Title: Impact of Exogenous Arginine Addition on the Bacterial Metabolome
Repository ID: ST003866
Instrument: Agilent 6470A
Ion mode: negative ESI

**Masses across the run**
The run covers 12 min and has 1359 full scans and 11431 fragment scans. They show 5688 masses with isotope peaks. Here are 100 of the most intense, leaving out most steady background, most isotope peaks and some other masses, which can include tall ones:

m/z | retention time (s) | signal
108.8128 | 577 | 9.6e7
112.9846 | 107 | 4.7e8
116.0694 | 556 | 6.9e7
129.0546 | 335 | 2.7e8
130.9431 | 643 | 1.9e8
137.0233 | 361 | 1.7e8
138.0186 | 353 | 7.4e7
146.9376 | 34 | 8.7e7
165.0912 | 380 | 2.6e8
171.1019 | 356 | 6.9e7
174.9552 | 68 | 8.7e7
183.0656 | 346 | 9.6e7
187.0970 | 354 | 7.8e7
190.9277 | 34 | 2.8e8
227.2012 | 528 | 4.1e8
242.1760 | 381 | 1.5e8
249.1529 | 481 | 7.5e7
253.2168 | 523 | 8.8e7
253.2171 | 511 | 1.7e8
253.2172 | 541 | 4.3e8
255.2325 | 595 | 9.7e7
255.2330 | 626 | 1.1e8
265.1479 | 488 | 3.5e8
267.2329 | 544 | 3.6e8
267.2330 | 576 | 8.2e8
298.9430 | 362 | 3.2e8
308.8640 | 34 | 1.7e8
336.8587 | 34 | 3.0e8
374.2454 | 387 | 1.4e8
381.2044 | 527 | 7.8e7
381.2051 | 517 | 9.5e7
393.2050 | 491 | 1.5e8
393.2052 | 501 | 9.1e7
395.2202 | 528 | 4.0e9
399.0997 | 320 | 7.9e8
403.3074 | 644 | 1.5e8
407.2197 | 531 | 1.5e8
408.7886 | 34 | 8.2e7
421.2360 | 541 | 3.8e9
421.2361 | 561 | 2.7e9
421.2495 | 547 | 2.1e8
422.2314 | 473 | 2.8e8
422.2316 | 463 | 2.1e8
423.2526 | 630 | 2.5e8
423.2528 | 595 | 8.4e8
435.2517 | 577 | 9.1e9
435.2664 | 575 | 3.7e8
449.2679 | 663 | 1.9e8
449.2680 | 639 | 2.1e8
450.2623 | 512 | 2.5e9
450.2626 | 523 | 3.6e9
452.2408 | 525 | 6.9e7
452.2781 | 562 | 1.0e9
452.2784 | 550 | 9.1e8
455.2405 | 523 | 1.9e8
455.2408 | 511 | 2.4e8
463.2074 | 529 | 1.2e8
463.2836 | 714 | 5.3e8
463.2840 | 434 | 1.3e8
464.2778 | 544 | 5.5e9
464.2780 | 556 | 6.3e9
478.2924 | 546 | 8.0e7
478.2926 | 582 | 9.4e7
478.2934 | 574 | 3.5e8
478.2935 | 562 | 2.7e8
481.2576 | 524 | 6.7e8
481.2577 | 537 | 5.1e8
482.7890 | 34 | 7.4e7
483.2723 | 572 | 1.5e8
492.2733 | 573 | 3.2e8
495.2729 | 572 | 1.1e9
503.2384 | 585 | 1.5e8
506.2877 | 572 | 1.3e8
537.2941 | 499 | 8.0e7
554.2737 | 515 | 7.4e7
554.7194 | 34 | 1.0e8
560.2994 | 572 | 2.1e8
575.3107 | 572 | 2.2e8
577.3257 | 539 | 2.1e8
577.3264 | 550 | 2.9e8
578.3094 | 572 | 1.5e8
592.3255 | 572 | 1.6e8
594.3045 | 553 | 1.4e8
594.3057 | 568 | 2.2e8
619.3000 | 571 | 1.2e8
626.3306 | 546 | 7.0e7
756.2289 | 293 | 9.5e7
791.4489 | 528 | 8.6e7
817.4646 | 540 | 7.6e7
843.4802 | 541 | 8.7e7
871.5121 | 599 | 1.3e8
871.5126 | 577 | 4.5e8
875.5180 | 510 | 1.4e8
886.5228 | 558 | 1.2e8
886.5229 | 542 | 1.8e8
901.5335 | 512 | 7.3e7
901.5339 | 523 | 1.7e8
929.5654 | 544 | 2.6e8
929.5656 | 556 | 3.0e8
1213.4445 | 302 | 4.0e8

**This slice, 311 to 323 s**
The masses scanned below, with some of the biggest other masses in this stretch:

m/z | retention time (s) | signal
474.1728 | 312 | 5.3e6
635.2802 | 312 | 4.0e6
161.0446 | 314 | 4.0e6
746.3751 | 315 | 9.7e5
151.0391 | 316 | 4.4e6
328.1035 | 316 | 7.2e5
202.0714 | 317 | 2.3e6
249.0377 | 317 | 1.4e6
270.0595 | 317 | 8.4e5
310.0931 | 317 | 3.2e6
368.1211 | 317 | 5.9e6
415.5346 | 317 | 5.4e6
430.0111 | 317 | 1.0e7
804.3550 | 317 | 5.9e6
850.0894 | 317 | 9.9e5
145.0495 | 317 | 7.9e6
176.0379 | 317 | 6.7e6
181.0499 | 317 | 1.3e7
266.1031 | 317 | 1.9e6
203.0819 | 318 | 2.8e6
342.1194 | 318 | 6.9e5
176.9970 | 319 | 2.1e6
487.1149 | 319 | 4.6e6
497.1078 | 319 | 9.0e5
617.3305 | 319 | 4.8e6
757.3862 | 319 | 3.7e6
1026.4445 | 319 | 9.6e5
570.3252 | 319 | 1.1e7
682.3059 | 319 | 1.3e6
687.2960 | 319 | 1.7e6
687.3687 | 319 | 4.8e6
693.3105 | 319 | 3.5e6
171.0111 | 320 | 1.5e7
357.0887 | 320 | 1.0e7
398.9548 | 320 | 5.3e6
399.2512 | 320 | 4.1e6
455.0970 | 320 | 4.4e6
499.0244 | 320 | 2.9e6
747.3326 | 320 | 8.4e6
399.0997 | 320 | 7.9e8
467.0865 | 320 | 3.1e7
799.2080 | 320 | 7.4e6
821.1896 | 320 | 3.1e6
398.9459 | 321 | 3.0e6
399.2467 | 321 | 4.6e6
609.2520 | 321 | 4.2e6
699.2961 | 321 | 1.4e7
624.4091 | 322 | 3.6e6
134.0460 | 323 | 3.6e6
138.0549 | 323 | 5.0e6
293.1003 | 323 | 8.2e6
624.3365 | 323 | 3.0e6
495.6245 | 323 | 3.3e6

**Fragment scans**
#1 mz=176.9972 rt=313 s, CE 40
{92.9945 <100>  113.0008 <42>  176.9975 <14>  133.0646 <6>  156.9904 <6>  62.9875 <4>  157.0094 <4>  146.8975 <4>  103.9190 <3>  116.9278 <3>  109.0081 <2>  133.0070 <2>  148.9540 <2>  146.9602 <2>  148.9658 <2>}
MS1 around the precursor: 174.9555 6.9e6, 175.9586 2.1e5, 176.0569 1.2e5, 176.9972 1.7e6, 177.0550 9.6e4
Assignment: The ion is C4H2F5O2-.
Fragment ions:
- 62.9875 CFO2-
- 92.9945 C3F3- (loss of CH2F2O2)
- 113.0008 C3HF4- (loss of CHFO2)
- 156.9904 C4HF4O2- (loss of HF)
- 176.9975 precursor

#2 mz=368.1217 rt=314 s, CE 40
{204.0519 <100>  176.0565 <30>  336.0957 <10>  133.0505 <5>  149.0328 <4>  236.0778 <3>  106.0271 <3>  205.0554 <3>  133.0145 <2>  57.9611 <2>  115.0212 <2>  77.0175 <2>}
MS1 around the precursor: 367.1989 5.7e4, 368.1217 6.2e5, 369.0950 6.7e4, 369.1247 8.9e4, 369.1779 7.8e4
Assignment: Ion C14H18N5O7-, likely [M-H]- of C14H19N5O7; structure open. Class: Purine nucleosides.
Fragment ions:
- 176.0565 C7H6N5O-
- 204.0519 C8H6N5O2-
Candidates for C14H19N5O7 [M-H]-, with the chance of each:
- N2-(1-Methoxycarbonylethyl)guanosine, COC(=O)C(C)Nc1nc2c(ncn2C2OC(CO)C(O)C2O)c(=O)[nH]1 (0.46)
- other (0.54)

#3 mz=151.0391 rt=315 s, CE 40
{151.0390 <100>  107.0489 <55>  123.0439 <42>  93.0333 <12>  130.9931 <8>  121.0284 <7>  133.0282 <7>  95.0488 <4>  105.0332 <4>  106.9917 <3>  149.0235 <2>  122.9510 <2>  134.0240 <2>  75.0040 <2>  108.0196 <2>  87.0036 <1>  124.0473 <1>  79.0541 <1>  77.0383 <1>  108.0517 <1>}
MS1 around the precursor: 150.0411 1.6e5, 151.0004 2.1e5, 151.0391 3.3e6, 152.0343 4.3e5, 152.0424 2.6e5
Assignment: The ion is C8H7O3-.
Fragment ions:
- 93.0333 C6H5O- (loss of C2H2O2)
- 95.0488 C6H7O- (loss of C2O2)
- 105.0332 C7H5O- (loss of CH2O2)
- 107.0489 C7H7O- (loss of CO2)
- 121.0284 C7H5O2- (loss of CH2O)
- 123.0439 C7H7O2- (loss of CO)
- 133.0282 C8H5O2- (loss of H2O)
- 151.0390 precursor

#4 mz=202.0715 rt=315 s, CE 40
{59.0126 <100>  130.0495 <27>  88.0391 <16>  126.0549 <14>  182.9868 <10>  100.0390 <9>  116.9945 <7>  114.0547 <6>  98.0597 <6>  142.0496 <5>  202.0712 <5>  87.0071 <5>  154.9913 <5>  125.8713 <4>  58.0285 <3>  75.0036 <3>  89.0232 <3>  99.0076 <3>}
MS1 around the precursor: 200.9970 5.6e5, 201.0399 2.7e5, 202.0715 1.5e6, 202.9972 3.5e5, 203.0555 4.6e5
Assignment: The ion is C8H12NO5-.
Fragment ions:
- 59.0126 C2H3O2-
- 88.0391 C3H6NO2-
- 98.0597 C5H8NO-
- 100.0390 C4H6NO2-
- 114.0547 C5H8NO2- (loss of C3H4O3)
- 126.0549 C6H8NO2- (loss of C2H4O3)
- 130.0495 C5H8NO3- (loss of C3H4O2)
- 142.0496 C6H8NO3- (loss of C2H4O2)
- 202.0712 precursor

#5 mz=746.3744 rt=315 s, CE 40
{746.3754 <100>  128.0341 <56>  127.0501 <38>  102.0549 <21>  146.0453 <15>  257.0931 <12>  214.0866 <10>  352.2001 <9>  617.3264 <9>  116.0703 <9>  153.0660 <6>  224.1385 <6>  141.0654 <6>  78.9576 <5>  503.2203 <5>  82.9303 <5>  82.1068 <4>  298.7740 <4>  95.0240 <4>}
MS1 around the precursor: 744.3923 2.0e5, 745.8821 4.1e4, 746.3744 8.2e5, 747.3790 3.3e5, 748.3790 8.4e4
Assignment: Mass differences fit C5H7NO3 to 617.3264.

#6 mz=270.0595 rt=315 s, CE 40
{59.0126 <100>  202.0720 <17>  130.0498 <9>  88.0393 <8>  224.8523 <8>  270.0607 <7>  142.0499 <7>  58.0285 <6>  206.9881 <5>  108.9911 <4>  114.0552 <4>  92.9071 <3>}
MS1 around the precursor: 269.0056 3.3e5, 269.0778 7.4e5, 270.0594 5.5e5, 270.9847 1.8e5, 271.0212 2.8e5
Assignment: Ion formula probably C9H13NNaO7-. Another ion of the same compound would help confirm this.
Fragment ions:
- 58.0285 C2H4NO-
- 59.0126 C2H3O2-
- 88.0393 C3H6NO2-
- 130.0498 C5H8NO3-
- 142.0499 C6H8NO3-
- 202.0720 C8H12NO5- (loss of CHNaO2)
- 270.0607 precursor

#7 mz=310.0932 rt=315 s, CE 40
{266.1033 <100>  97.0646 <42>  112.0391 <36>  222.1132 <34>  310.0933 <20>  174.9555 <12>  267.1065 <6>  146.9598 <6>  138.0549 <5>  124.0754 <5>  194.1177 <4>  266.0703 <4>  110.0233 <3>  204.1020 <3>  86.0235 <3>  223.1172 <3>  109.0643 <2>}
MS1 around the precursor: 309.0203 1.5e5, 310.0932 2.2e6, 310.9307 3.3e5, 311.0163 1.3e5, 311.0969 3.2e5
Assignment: Mass differences fit CO2 to 266.1033. Ranked ion formulas (unconfirmed): C14H16NO7- 0.90. If right, neutral C14H17NO7, [M-H]-. Under C14H16NO7-: assigned ions: 266.1033 C13H16NO5-, 222.1132 C12H16NO3-, 194.1177 C11H16NO2-, 138.0549 C7H8NO2-, 124.0754 C7H10NO-, 112.0391 C5H6NO2-, 97.0646 C6H9O-.

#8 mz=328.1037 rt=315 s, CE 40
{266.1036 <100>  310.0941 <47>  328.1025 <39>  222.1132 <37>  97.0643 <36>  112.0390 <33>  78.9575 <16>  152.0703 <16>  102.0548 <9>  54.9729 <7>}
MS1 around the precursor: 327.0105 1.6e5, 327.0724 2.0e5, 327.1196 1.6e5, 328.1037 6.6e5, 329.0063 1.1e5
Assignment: Mass differences fit C6H8O6 to 152.0703.

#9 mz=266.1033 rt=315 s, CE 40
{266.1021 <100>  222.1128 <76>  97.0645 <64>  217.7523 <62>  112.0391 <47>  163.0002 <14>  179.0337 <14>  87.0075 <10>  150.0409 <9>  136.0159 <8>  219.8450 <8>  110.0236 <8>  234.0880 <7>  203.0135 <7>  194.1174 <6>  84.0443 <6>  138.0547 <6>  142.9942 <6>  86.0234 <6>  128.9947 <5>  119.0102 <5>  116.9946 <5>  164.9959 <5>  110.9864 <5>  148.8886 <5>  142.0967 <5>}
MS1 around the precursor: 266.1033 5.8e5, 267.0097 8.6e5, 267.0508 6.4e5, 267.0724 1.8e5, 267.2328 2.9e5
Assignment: Ion formula probably C13H16NO5-.
Fragment ions:
- 84.0443 C4H6NO-
- 86.0234 C3H4NO2-
- 87.0075 C3H3O3-
- 97.0645 C6H9O-
- 110.0236 C5H4NO2-
- 112.0391 C5H6NO2-
- 136.0159 C7H4O3-•
- 138.0547 C7H8NO2-
- 179.0337 C9H7O4- (loss of C4H9NO)
- 194.1174 C11H16NO2- (loss of C2O3)
- 222.1128 C12H16NO3- (loss of CO2)
- 266.1021 precursor

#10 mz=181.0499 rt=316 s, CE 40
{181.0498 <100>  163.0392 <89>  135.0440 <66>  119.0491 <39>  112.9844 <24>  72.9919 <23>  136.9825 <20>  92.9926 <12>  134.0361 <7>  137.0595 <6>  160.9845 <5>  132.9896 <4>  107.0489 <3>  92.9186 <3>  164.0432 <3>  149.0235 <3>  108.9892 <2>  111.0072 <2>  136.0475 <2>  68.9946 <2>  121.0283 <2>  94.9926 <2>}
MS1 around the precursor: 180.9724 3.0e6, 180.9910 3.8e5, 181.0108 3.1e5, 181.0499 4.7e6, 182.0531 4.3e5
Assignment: [M-H]-, C9H10O4, O=C(O)C(O)Cc1ccc(O)cc1, Hydroxyphenyllactic acid [level 2] Could also be 4-Hydroxyphenyllactic acid (CC(O)(C(=O)O)c1ccc(O)cc1). Belongs to Phenylpropanoids and polyketides / Phenylpropanoic acids.
Fragment ions:
- 72.9919 C2HO3-
- 107.0489 C7H7O- (loss of C2H2O3)
- 119.0491 C8H7O- (loss of CH2O3)
- 121.0283 C7H5O2- (loss of C2H4O2)
- 135.0440 C8H7O2- (loss of CH2O2)
- 163.0392 C9H7O3- (loss of H2O)
- 181.0498 precursor

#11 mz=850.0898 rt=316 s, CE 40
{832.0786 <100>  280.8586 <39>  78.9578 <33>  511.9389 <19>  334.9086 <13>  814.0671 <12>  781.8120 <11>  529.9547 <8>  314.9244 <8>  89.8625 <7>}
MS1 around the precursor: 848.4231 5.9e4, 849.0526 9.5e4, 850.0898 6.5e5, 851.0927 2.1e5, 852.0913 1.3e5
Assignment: Mass differences fit H2O to 832.0786, 2 H2O to 814.0671.

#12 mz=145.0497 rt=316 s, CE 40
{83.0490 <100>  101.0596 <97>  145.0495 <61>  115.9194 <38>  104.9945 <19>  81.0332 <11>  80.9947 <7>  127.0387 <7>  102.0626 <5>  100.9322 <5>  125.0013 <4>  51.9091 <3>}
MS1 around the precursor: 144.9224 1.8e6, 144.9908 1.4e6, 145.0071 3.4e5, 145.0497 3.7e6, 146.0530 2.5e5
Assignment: Neutral formula C6H10O4 ([M-H]-); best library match adipic acid, SMILES O=C(O)CCCCC(=O)O. Compound class: Fatty Acyls.
Fragment ions:
- 81.0332 C5H5O- (loss of CH2O2 + H2O)
- 83.0490 C5H7O- (loss of CH2O3)
- 101.0596 C5H9O2- (loss of CO2)
- 127.0387 C6H7O3- (loss of H2O)
- 145.0495 precursor

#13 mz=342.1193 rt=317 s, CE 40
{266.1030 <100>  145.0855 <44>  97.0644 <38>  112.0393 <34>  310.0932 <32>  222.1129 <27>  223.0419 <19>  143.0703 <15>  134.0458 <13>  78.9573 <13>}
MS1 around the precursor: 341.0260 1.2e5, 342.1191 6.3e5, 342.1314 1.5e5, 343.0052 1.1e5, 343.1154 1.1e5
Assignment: Ranked ion formulas (unconfirmed): C16H24NO3S2- 0.39.

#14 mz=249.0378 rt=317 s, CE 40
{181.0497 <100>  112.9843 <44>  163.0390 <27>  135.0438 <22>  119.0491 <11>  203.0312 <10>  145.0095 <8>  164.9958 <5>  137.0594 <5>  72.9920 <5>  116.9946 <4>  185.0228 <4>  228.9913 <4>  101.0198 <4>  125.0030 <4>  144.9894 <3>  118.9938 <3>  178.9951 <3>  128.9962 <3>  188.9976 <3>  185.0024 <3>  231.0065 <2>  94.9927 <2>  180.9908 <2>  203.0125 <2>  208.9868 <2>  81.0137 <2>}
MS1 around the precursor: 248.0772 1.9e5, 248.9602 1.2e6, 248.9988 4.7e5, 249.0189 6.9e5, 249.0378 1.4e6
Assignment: Comes out with scan 10, and together they fit one molecule, C9H10O4, as [M-H]- there and [M-H+HCOONa]- here. That would make the ion C10H10NaO6-.
Fragment ions:
- 72.9920 C2HO3-
- 112.9843 C2H2NaO4-
- 119.0491 C8H7O-
- 135.0438 C8H7O2-
- 137.0594 C8H9O2-
- 163.0390 C9H7O3- (loss of CH3NaO3)
- 181.0497 C9H9O4- (loss of CHNaO2)
- 203.0312 C9H8NaO4- (loss of CH2O2)

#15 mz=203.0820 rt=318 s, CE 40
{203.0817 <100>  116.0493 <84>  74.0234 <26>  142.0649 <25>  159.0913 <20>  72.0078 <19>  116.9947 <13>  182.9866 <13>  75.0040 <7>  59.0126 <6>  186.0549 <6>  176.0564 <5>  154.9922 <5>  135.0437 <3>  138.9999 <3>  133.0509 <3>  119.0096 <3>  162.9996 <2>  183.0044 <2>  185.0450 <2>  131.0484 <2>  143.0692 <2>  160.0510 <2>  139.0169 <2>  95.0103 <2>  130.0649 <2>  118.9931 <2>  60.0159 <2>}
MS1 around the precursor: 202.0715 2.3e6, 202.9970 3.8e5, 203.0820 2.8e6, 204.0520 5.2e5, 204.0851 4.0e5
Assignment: Tentative: Tryptophan (C11H12N2O2, [M-H]-), NC(Cc1c[nH]c2ccccc12)C(=O)O, or a close isomer. (Organoheterocyclic compounds / Indoles and derivatives).
Fragment ions:
- 72.0078 C2H2NO2-
- 74.0234 C2H4NO2-
- 116.0493 C8H6N- (loss of C3H5NO2)
- 130.0649 C9H8N- (loss of C2H3NO2)
- 142.0649 C10H8N- (loss of CH3NO2)
- 159.0913 C10H11N2- (loss of CO2)
- 186.0549 C11H8NO2- (loss of NH3)
- 203.0817 precursor

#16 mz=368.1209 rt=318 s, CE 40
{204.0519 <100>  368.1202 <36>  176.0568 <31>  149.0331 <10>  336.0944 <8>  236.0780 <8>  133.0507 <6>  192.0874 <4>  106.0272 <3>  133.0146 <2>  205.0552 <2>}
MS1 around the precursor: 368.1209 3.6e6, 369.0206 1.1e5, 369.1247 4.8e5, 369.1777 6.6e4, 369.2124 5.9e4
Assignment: Ion C14H18N5O7-, likely [M-H]- of C14H19N5O7; structure open. Class: Purine nucleosides.
Fragment ions:
- 176.0568 C7H6N5O-
- 204.0519 C8H6N5O2-
- 236.0780 C9H10N5O3-
- 336.0944 C13H14N5O6- (loss of CH4O)
- 368.1202 precursor
Candidates for C14H19N5O7 [M-H]-, with the chance of each:
- N2-(1-Methoxycarbonylethyl)guanosine, COC(=O)C(C)Nc1nc2c(ncn2C2OC(CO)C(O)C2O)c(=O)[nH]1 (0.46)
- other (0.54)

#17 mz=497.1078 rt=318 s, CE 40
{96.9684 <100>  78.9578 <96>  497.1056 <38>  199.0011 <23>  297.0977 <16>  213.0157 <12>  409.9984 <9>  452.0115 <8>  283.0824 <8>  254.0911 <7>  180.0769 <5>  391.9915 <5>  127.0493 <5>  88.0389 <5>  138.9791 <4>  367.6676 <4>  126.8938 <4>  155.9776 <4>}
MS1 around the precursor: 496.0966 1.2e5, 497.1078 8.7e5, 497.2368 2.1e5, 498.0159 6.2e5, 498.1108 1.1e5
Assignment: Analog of flavin mononucleotide (Cc1cc2nc3c(=O)[nH]c(=O)nc-3n(CC(O)C(O)C(O)COP(=O)(O)O)c2cc1C); mass difference +42.0106, +C2H2O. Ion C19H22N4O10P-, neutral C19H23N4O10P. Treat the relationship as a lead only.
Fragment ions:
- 78.9578 O3P-
- 96.9684 H2O4P-
- 138.9791 C2H4O5P-
- 497.1056 precursor

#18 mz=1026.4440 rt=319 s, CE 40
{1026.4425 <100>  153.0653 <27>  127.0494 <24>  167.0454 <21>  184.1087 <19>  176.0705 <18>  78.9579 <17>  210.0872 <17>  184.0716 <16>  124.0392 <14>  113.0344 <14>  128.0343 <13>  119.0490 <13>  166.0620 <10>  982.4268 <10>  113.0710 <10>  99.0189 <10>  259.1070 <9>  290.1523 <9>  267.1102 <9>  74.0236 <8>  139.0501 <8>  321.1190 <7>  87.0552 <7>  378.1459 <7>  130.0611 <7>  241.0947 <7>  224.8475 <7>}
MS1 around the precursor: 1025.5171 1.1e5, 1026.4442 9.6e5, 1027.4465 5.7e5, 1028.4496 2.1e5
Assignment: Unknown.

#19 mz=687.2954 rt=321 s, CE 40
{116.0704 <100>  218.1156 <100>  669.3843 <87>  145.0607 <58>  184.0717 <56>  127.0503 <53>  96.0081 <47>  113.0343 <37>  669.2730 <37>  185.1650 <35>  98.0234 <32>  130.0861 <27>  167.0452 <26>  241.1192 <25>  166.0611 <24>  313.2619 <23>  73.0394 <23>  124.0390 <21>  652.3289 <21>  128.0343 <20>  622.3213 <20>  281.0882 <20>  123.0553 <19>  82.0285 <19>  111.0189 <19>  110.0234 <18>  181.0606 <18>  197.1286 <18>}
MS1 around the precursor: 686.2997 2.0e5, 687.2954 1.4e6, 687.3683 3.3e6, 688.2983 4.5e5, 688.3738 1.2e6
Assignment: Not annotated. The spectrum may be mixed.

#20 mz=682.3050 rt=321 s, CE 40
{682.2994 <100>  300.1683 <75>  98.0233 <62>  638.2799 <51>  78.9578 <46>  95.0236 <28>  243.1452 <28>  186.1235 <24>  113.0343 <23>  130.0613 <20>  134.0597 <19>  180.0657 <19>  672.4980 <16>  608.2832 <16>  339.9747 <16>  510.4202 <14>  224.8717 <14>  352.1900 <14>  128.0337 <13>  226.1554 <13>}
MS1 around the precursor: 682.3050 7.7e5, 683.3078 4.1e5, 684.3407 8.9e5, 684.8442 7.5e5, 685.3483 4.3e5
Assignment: Unknown.

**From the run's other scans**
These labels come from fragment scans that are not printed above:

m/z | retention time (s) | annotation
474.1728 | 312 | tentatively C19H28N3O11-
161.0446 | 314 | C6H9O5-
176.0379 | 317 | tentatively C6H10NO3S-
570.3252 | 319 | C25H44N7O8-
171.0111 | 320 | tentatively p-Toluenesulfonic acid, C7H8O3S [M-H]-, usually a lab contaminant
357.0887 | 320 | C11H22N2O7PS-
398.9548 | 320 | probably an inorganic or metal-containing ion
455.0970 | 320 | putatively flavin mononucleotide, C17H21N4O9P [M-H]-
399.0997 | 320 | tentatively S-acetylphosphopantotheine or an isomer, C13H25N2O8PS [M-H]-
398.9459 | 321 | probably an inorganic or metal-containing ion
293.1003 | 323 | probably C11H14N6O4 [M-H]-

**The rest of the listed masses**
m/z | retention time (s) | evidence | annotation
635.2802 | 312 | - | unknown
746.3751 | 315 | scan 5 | unknown
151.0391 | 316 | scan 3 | C8H7O3-
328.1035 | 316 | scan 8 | unknown
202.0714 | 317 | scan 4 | C8H12NO5-
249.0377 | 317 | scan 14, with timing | probably [M-H+HCOONa]- of the molecule that gives 181.0499 (putatively Hydroxyphenyllactic acid or an isomer)
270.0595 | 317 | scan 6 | tentatively C9H13NNaO7-
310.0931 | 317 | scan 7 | unknown
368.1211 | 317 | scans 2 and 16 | probably C14H19N5O7 [M-H]-
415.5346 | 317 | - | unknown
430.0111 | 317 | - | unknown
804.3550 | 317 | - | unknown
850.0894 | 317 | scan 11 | unknown
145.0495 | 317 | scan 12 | putatively adipic acid, C6H10O4 [M-H]-
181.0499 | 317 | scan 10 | putatively Hydroxyphenyllactic acid or an isomer, C9H10O4 [M-H]-
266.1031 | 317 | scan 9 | tentatively C13H16NO5-
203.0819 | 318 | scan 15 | tentatively Tryptophan or an isomer, C11H12N2O2 [M-H]-
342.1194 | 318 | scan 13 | unknown
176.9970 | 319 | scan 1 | C4H2F5O2-
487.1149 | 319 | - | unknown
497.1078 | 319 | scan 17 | C19H22N4O10P-
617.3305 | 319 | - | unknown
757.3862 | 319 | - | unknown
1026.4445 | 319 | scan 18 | unknown
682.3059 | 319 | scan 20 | unknown
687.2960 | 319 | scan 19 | unknown
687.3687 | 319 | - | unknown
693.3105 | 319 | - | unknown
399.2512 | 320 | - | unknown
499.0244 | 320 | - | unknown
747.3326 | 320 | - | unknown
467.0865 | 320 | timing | probably [M-H+HCOONa]- of the molecule that gives 399.0997 (tentatively S-acetylphosphopantotheine or an isomer)
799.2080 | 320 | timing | probably [2M-H]- of the molecule that gives 399.0997 (tentatively S-acetylphosphopantotheine or an isomer)
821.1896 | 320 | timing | probably [2M+Na-2H]- of the molecule that gives 399.0997 (tentatively S-acetylphosphopantotheine or an isomer)
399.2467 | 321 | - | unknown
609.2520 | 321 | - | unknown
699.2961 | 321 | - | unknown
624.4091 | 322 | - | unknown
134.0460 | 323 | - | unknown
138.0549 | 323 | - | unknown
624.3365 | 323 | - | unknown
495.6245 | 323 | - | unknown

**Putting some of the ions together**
- At 317 s, 2 masses probably come from one molecule, putatively Hydroxyphenyllactic acid or an isomer (C9H10O4): 181.0499 [M-H]- and 249.0377 [M-H+HCOONa]-.
- At 320 s, 4 masses probably come from one molecule, tentatively S-acetylphosphopantotheine or an isomer (C13H25N2O8PS): 399.0997 [M-H]-, 467.0865 [M-H+HCOONa]-, 799.2080 [2M-H]- and 821.1896 [2M+Na-2H]-.